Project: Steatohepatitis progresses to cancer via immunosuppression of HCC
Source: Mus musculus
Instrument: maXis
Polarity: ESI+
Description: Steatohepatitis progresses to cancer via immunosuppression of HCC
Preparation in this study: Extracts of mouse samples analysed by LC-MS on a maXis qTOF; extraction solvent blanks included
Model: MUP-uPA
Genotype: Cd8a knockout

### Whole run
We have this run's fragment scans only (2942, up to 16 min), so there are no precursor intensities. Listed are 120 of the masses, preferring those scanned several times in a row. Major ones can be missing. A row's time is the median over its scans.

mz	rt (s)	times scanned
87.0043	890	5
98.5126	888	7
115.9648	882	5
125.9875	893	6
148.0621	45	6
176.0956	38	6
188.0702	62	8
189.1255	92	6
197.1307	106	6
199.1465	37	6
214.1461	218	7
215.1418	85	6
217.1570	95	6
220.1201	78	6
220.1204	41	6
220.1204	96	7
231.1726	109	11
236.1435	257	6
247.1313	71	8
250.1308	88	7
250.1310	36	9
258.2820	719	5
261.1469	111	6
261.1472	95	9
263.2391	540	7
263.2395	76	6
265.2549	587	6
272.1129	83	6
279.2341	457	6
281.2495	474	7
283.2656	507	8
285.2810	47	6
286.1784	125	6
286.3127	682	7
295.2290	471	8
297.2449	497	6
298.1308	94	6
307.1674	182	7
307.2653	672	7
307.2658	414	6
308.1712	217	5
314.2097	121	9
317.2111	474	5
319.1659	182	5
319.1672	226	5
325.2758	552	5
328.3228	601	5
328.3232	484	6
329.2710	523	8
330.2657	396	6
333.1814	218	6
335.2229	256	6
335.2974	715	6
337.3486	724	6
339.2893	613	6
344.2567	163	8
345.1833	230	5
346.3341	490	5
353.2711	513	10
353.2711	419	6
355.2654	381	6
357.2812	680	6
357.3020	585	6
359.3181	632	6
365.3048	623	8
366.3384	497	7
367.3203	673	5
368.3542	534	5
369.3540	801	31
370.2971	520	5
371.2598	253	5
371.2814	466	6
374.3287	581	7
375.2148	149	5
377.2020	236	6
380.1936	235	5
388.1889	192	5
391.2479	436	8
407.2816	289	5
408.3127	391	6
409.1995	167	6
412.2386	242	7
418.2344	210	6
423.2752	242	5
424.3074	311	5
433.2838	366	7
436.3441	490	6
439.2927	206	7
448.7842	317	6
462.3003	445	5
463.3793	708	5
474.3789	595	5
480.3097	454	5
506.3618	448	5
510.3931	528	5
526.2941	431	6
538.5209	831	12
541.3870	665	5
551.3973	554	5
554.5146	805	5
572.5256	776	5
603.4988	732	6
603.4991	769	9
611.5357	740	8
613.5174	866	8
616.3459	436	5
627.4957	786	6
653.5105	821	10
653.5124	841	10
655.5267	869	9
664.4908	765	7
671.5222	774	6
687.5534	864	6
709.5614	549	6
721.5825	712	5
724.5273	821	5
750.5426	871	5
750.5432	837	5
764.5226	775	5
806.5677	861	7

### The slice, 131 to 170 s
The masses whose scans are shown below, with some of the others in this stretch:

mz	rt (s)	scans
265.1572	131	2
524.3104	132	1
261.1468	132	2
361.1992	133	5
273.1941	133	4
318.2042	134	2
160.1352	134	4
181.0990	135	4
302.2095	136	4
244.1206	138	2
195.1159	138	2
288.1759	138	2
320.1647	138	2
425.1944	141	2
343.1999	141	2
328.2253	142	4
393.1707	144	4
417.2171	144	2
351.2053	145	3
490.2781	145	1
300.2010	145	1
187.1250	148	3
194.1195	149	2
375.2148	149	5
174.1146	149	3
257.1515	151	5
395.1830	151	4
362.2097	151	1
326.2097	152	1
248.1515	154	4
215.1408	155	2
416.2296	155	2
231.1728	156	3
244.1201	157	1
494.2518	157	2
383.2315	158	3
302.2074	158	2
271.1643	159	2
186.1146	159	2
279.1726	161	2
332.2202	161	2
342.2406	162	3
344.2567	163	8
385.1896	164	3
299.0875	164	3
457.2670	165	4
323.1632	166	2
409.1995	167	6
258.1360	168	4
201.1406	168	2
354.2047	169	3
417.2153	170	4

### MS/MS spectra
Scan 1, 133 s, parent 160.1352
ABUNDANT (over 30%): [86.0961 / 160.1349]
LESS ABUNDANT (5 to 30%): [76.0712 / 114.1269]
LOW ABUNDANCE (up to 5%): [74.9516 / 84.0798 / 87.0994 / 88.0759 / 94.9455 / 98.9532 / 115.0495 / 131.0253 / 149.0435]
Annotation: Composition C8H18NO2+; not identified further. This scan alone may not settle the call.
Peak assignments:
  86.0961 C5H12N+ loss of C3H6O2
  88.0759 C4H10NO+ loss of C4H8O
  114.1269 C7H16N+ loss of CH2O2
  160.1349 precursor

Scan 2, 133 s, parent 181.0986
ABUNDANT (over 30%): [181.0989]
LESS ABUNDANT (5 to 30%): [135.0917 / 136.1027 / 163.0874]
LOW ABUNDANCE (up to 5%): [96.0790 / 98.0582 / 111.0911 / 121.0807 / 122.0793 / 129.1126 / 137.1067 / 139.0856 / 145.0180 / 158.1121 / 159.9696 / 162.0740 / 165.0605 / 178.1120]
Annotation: Ion formula probably C9H13N2O2+.

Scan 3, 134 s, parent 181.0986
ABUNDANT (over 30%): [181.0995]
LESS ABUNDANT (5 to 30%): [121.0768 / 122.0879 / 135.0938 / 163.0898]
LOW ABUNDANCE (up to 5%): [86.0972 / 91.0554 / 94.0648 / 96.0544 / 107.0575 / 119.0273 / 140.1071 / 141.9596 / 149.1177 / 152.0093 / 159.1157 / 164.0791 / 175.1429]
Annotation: Ion formula probably C9H13N2O2+.

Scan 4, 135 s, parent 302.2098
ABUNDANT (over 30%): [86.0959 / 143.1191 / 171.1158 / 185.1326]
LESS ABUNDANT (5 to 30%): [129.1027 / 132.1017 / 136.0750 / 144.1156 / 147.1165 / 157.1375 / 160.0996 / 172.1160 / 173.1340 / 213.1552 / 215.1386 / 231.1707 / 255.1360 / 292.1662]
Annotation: C14H28N3O4+; most likely C14H27N3O4 as [M+H]+. No structure assigned. This scan alone may not settle the call.
Chance of each structure for C14H27N3O4 [M+H]+:
  Ala-Leu-Val, CC(C)CC(NC(=O)C(C)N)C(=O)NC(C(=O)O)C(C)C: 0.15
  Ala-Ile-Val, CCC(C)C(NC(=O)C(C)N)C(=O)NC(C(=O)O)C(C)C: 0.08
  Ala-Val-Leu, CC(C)CC(NC(=O)C(NC(=O)C(C)N)C(C)C)C(=O)O: 0.03
  not listed: 0.74
Peak assignments:
  86.0959 C5H12N+
  129.1027 C6H13N2O+ loss of C8H15NO3
  132.1017 C6H14NO2+ loss of C8H14N2O2
  136.0750 C8H10NO+
  143.1191 C7H15N2O+ loss of C7H13NO3
  147.1165 C11H15+
  171.1158 C13H15+
  173.1340 C13H17+
  215.1386 C10H19N2O3+ loss of C4H9NO
  231.1707 C11H23N2O3+ loss of C3H5NO

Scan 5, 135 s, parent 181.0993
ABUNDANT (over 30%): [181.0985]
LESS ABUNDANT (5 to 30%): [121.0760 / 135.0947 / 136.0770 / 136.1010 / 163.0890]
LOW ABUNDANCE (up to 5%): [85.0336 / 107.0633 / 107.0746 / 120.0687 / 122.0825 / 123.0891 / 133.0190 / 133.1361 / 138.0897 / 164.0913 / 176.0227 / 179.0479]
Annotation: Composition C9H13N2O2+; not identified further. This scan alone may not settle the call.
Peak assignments:
  121.0760 C7H9N2+ loss of C2H4O2
  136.0770 C8H10NO+ loss of CH3NO
  163.0890 C9H11N2O+ loss of H2O
  181.0985 precursor

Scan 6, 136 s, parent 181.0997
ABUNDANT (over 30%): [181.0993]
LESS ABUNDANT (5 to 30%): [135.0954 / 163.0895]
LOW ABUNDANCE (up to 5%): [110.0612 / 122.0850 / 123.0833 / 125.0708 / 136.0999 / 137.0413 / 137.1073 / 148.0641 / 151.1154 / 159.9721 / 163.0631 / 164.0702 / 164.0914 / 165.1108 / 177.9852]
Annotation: Composition C9H13N2O2+; not identified further. This scan alone may not settle the call.

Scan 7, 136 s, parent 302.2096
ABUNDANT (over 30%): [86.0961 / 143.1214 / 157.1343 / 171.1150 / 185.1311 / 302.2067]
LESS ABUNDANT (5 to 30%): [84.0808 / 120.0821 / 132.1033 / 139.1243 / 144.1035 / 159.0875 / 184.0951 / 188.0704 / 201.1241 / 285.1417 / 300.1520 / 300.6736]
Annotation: C14H28N3O4+; most likely C14H27N3O4 as [M+H]+. No structure assigned. This scan alone may not settle the call.
Chance of each structure for C14H27N3O4 [M+H]+:
  Ala-Leu-Val, CC(C)CC(NC(=O)C(C)N)C(=O)NC(C(=O)O)C(C)C: 0.15
  Ala-Ile-Val, CCC(C)C(NC(=O)C(C)N)C(=O)NC(C(=O)O)C(C)C: 0.08
  Ala-Val-Leu, CC(C)CC(NC(=O)C(NC(=O)C(C)N)C(C)C)C(=O)O: 0.03
  not listed: 0.74
Peak assignments:
  84.0808 C5H10N+
  86.0961 C5H12N+
  120.0821 C8H10N+
  132.1033 C6H14NO2+ loss of C8H14N2O2
  139.1243 C8H15N2+ loss of C6H13NO4
  144.1035 C7H14NO2+ loss of C7H14N2O2
  157.1343 C8H17N2O+ loss of C6H11NO3
  171.1150 C8H15N2O2+ loss of C6H13NO2
  185.1311 C9H17N2O2+ loss of C5H11NO2
  201.1241 C9H17N2O3+ loss of C5H11NO
  302.2067 precursor

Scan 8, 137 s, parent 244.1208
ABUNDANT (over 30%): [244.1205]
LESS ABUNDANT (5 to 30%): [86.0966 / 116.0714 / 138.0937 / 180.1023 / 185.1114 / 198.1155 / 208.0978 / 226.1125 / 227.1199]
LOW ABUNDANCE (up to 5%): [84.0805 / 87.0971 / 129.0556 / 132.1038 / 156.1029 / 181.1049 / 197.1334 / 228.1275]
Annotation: Ion formula probably C11H18NO5+.
Peak assignments:
  84.0805 C5H10N+ loss of C6H8O5
  86.0966 C5H12N+ loss of C6H6O5
  116.0714 C5H10NO2+ loss of C6H8O3
  129.0556 C6H9O3+ loss of C5H9NO2
  132.1038 C6H14NO2+ loss of C5H4O3
  138.0937 C8H12NO+ loss of C3H6O4
  156.1029 C8H14NO2+ loss of C3H4O3
  180.1023 C10H14NO2+ loss of CH2O2 + H2O
  198.1155 C10H16NO3+ loss of CH2O2
  208.0978 C11H14NO3+ loss of 2 H2O
  244.1205 precursor

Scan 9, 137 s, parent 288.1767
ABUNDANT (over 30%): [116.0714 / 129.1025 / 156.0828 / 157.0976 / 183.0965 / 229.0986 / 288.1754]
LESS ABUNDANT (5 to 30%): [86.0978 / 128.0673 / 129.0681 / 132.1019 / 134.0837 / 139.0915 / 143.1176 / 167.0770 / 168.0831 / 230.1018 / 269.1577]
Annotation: Small ions: 116.0714 C5H10NO2+, 86.0978 C5H12N+. No confident formula. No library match.

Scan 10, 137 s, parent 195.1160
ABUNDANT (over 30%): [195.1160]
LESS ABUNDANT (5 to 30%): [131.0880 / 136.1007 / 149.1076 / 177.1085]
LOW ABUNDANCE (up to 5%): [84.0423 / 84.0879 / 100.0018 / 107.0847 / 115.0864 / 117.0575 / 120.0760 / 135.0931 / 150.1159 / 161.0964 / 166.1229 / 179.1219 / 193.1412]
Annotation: No confident formula. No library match.

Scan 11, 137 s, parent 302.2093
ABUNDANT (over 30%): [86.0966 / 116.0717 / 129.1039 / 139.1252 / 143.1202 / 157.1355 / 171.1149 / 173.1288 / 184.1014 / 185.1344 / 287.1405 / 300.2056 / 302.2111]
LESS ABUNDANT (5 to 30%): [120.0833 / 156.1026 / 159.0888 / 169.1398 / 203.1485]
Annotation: C14H28N3O4+; most likely C14H27N3O4 as [M+H]+. No structure assigned. This scan alone may not settle the call.
Chance of each structure for C14H27N3O4 [M+H]+:
  Ala-Leu-Val, CC(C)CC(NC(=O)C(C)N)C(=O)NC(C(=O)O)C(C)C: 0.16
  Ala-Ile-Val, CCC(C)C(NC(=O)C(C)N)C(=O)NC(C(=O)O)C(C)C: 0.08
  Ala-Val-Leu, CC(C)CC(NC(=O)C(NC(=O)C(C)N)C(C)C)C(=O)O: 0.03
  not listed: 0.73
Peak assignments:
  86.0966 C5H12N+
  116.0717 C5H10NO2+ loss of C9H18N2O2
  120.0833 C8H10N+
  129.1039 C6H13N2O+ loss of C8H15NO3
  139.1252 C8H15N2+ loss of C6H13NO4
  143.1202 C7H15N2O+ loss of C7H13NO3
  156.1026 C8H14NO2+ loss of C6H14N2O2
  157.1355 C8H17N2O+ loss of C6H11NO3
  171.1149 C8H15N2O2+ loss of C6H13NO2
  173.1288 C8H17N2O2+ loss of C6H11NO2
  302.2111 precursor

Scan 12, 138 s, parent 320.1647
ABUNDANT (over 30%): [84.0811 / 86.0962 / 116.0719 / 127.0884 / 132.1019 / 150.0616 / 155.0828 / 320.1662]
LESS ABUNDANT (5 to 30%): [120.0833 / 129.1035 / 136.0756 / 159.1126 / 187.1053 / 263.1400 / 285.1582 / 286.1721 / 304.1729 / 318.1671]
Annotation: Ion formula probably C16H22N3O4+. This scan alone may not settle the call.
Chance of each structure for C16H21N3O4 [M+H]+:
  Gly-Phe-Pro, NCC(=O)NC(Cc1ccccc1)C(=O)N1CCCC1C(=O)O: 0.06
  Gly-Pro-Phe, NCC(=O)N1CCCC1C(=O)NC(Cc1ccccc1)C(=O)O: 0.06
  not listed: 0.88
Peak assignments:
  84.0811 C5H10N+
  86.0962 C5H12N+
  116.0719 C5H10NO2+
  120.0833 C8H10N+
  127.0884 C6H11N2O+ loss of C10H11NO3
  129.1035 C6H13N2O+ loss of C10H9NO3
  132.1019 C6H14NO2+ loss of C10H8N2O2
  136.0756 C8H10NO+ loss of C8H12N2O3
  155.0828 C7H11N2O2+ loss of C9H11NO2
  159.1126 C7H15N2O2+ loss of C9H7NO2
  263.1400 C14H19N2O3+ loss of C2H3NO

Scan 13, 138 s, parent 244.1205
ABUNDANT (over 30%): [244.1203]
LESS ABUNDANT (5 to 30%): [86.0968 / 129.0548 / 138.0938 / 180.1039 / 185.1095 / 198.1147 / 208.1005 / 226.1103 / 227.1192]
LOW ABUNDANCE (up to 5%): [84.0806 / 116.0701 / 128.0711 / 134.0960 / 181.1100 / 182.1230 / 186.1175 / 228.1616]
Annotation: Ion formula probably C11H18NO5+.
Peak assignments:
  84.0806 C5H10N+ loss of C6H8O5
  86.0968 C5H12N+ loss of C6H6O5
  116.0701 C5H10NO2+ loss of C6H8O3
  128.0711 C6H10NO2+ loss of C5H8O3
  129.0548 C6H9O3+ loss of C5H9NO2
  134.0960 C9H12N+ loss of C2H6O5
  138.0938 C8H12NO+ loss of C3H6O4
  180.1039 C10H14NO2+ loss of CH2O2 + H2O
  198.1147 C10H16NO3+ loss of CH2O2
  226.1103 C11H16NO4+ loss of H2O
  244.1203 precursor

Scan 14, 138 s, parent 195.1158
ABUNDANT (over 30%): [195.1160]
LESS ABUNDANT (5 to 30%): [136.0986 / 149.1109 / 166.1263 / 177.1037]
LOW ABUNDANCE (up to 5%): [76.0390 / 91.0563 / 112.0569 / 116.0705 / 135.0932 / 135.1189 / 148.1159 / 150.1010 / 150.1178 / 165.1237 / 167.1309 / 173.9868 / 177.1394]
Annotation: Neutral losses: CH2O2 to 149.1109, C2H4O2 to 135.0932. Small ions: 76.0390 C2H6NO2+. No confident formula. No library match.

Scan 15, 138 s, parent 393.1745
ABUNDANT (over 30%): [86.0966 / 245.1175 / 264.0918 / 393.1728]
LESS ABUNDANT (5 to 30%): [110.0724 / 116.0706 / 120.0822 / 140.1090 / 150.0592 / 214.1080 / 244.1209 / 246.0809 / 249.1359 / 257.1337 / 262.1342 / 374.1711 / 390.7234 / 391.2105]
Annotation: Small ions: 116.0706 C5H10NO2+, 86.0966 C5H12N+. No confident formula. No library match.

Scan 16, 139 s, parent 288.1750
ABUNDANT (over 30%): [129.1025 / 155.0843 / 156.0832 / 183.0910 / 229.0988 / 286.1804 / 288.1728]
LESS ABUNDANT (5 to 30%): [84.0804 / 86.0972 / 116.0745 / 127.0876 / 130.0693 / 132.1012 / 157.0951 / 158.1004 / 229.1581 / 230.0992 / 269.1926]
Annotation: Small ions: 86.0972 C5H12N+, 84.0804 C5H10N+. No confident formula. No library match.

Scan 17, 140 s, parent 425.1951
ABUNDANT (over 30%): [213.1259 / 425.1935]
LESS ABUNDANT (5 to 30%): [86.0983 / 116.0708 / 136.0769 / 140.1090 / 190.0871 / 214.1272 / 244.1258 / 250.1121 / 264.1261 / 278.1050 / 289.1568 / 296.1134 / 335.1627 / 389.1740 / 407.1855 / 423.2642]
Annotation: C20H29N2O8+; most likely C20H28N2O8 as [M+H]+. No structure assigned. Class: Carboxylic acids and derivatives. This scan alone may not settle the call.
Chance of each structure for C20H28N2O8 [M+H]+:
  O=C(CNC(Cc1ccccc1)C(=O)N1CCCC1C(=O)O)C(O)C(O)C(O)CO (in silico): 0.09
  O=C(O)C1CCCN1C(=O)C(Cc1ccccc1)NCC1(O)OC(CO)C(O)C1O (in silico): 0.04
  not listed: 0.87
Peak assignments:
  86.0983 C5H12N+
  116.0708 C5H10NO2+
  136.0769 C8H10NO+
  140.1090 C8H14NO+
  190.0871 C11H12NO2+
  213.1259 C10H17N2O3+
  264.1261 C14H18NO4+ loss of C6H11NO4
  278.1050 C14H16NO5+ loss of C6H13NO3
  289.1568 C16H21N2O3+ loss of C4H8O5
  296.1134 C14H18NO6+ loss of C6H11NO2
  335.1627 C17H23N2O5+ loss of C3H6O3
  389.1740 C20H25N2O6+ loss of 2 H2O
  407.1855 C20H27N2O7+ loss of H2O
  425.1935 precursor

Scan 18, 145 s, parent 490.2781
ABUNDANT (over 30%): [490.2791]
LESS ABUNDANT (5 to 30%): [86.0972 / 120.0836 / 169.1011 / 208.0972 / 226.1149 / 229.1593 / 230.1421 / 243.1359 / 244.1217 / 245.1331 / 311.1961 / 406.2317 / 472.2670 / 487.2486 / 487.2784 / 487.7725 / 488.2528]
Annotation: Neutral losses: H2O to 472.2670. Small ions: 86.0972 C5H12N+. No confident formula. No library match.

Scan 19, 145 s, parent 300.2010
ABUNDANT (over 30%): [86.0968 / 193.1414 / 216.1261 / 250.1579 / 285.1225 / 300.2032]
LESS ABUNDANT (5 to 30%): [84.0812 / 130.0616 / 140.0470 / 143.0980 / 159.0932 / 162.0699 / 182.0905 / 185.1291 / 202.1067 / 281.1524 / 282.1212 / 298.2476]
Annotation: Small ions: 86.0968 C5H12N+, 84.0812 C5H10N+. No confident formula. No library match.

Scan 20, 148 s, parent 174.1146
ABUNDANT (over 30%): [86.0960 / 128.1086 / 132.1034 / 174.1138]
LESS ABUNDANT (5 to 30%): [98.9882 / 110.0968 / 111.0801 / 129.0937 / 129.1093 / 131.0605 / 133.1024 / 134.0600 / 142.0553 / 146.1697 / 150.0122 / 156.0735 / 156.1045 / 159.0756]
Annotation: Tentatively N-acetyl-l-leucine, CC(=O)NC(CC(C)C)C(=O)O or a related isomer (C8H15NO3, [M+H]+). Class: Carboxylic acids and derivatives.
Peak assignments:
  86.0960 C5H12N+ loss of C3H4O3
  110.0968 C7H12N+ loss of CH2O2 + H2O
  111.0801 C7H11O+ loss of CH5NO2
  128.1086 C7H14NO+ loss of CH2O2
  132.1034 C6H14NO2+ loss of C2H2O
  156.1045 C8H14NO2+ loss of H2O
  174.1138 precursor

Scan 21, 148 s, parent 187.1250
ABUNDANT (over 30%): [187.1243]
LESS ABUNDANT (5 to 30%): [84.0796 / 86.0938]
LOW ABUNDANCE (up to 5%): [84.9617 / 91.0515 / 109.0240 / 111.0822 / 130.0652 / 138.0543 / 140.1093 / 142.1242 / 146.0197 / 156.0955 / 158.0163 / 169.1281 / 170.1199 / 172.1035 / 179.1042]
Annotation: Small ions: 84.0796 C5H10N+. No confident formula. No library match.

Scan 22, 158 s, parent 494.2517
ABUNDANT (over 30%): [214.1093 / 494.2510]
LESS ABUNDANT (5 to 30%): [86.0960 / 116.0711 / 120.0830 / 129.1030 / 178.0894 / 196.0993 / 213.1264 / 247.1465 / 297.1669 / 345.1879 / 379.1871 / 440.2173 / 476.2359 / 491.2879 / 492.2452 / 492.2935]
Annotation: Neutral losses: 3 H2O to 440.2173. Small ions: 116.0711 C5H10NO2+, 86.0960 C5H12N+. No confident formula. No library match.

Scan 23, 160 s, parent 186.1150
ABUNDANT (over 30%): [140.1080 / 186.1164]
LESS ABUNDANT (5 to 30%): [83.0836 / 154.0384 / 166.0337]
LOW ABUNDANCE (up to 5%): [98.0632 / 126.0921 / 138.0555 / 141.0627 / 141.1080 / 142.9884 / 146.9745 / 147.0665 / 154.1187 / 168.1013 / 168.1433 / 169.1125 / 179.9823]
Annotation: Tentative formulas, best first: C9H16NO3+, score 0.76. The first would be C9H15NO3 as [M+H]+. Assuming C9H16NO3+: fragments: 168.1013 C9H14NO2+, 140.1080 C8H14NO+, 138.0555 C7H8NO2+, 126.0921 C7H12NO+. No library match.

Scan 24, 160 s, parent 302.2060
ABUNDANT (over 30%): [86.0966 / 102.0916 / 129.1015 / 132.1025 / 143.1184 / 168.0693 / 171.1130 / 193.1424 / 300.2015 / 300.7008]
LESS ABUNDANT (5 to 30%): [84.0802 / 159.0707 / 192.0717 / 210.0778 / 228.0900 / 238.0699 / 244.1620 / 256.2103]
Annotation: Small ions: 86.0966 C5H12N+, 84.0802 C5H10N+. No confident formula. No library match.

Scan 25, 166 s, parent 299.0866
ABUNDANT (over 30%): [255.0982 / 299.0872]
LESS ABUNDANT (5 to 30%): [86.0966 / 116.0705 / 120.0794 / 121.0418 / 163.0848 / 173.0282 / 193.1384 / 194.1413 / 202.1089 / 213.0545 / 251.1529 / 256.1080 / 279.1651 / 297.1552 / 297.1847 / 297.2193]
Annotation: Neutral losses: CO2 to 255.0982. Small ions: 116.0705 C5H10NO2+, 86.0966 C5H12N+. No confident formula. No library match.

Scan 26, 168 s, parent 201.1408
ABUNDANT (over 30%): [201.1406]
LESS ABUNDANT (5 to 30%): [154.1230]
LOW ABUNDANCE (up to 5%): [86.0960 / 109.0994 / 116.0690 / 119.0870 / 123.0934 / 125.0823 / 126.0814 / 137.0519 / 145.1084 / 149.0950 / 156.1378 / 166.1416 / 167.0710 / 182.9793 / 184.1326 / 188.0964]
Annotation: Neutral losses: C6H6 to 123.0934. Small ions: 123.0934 C7H11N2+, 86.0960 C5H12N+. No confident formula. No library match.

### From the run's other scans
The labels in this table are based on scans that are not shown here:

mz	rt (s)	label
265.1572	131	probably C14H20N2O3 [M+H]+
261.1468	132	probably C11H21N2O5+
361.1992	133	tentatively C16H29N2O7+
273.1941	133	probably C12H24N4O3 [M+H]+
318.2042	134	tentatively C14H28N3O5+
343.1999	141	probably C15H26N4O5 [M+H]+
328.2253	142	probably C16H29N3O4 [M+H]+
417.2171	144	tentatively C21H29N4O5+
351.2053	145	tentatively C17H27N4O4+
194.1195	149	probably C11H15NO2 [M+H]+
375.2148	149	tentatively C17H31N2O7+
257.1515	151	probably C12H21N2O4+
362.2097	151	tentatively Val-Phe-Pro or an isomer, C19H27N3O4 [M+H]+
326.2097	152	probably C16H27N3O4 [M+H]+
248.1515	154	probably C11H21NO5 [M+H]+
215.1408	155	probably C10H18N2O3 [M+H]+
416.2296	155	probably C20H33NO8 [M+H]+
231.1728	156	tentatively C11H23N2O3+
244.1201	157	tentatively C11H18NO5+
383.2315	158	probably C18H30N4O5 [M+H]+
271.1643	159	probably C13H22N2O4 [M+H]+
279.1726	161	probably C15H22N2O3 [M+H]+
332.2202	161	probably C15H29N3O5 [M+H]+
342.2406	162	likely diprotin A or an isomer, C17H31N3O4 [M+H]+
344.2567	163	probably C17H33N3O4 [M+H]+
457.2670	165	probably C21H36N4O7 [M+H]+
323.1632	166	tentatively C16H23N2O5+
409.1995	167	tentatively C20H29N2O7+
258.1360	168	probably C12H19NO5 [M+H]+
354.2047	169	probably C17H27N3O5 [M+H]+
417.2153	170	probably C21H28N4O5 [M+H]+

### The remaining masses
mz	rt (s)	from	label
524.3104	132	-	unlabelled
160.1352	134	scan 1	probably C8H18NO2+
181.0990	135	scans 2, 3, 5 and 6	tentatively C9H13N2O2+
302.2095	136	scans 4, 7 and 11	probably C14H27N3O4 [M+H]+
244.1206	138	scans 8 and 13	tentatively C11H18NO5+
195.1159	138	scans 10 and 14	unlabelled
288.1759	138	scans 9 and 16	unlabelled
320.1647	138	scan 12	tentatively C16H22N3O4+
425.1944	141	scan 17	probably C20H28N2O8 [M+H]+
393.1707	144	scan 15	unlabelled
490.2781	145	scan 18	unlabelled
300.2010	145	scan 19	unlabelled
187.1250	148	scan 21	unlabelled
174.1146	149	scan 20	tentatively N-acetyl-l-leucine or an isomer, C8H15NO3 [M+H]+
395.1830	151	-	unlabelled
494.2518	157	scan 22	unlabelled
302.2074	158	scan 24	unlabelled
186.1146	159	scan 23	unlabelled
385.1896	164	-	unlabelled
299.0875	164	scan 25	unlabelled
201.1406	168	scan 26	unlabelled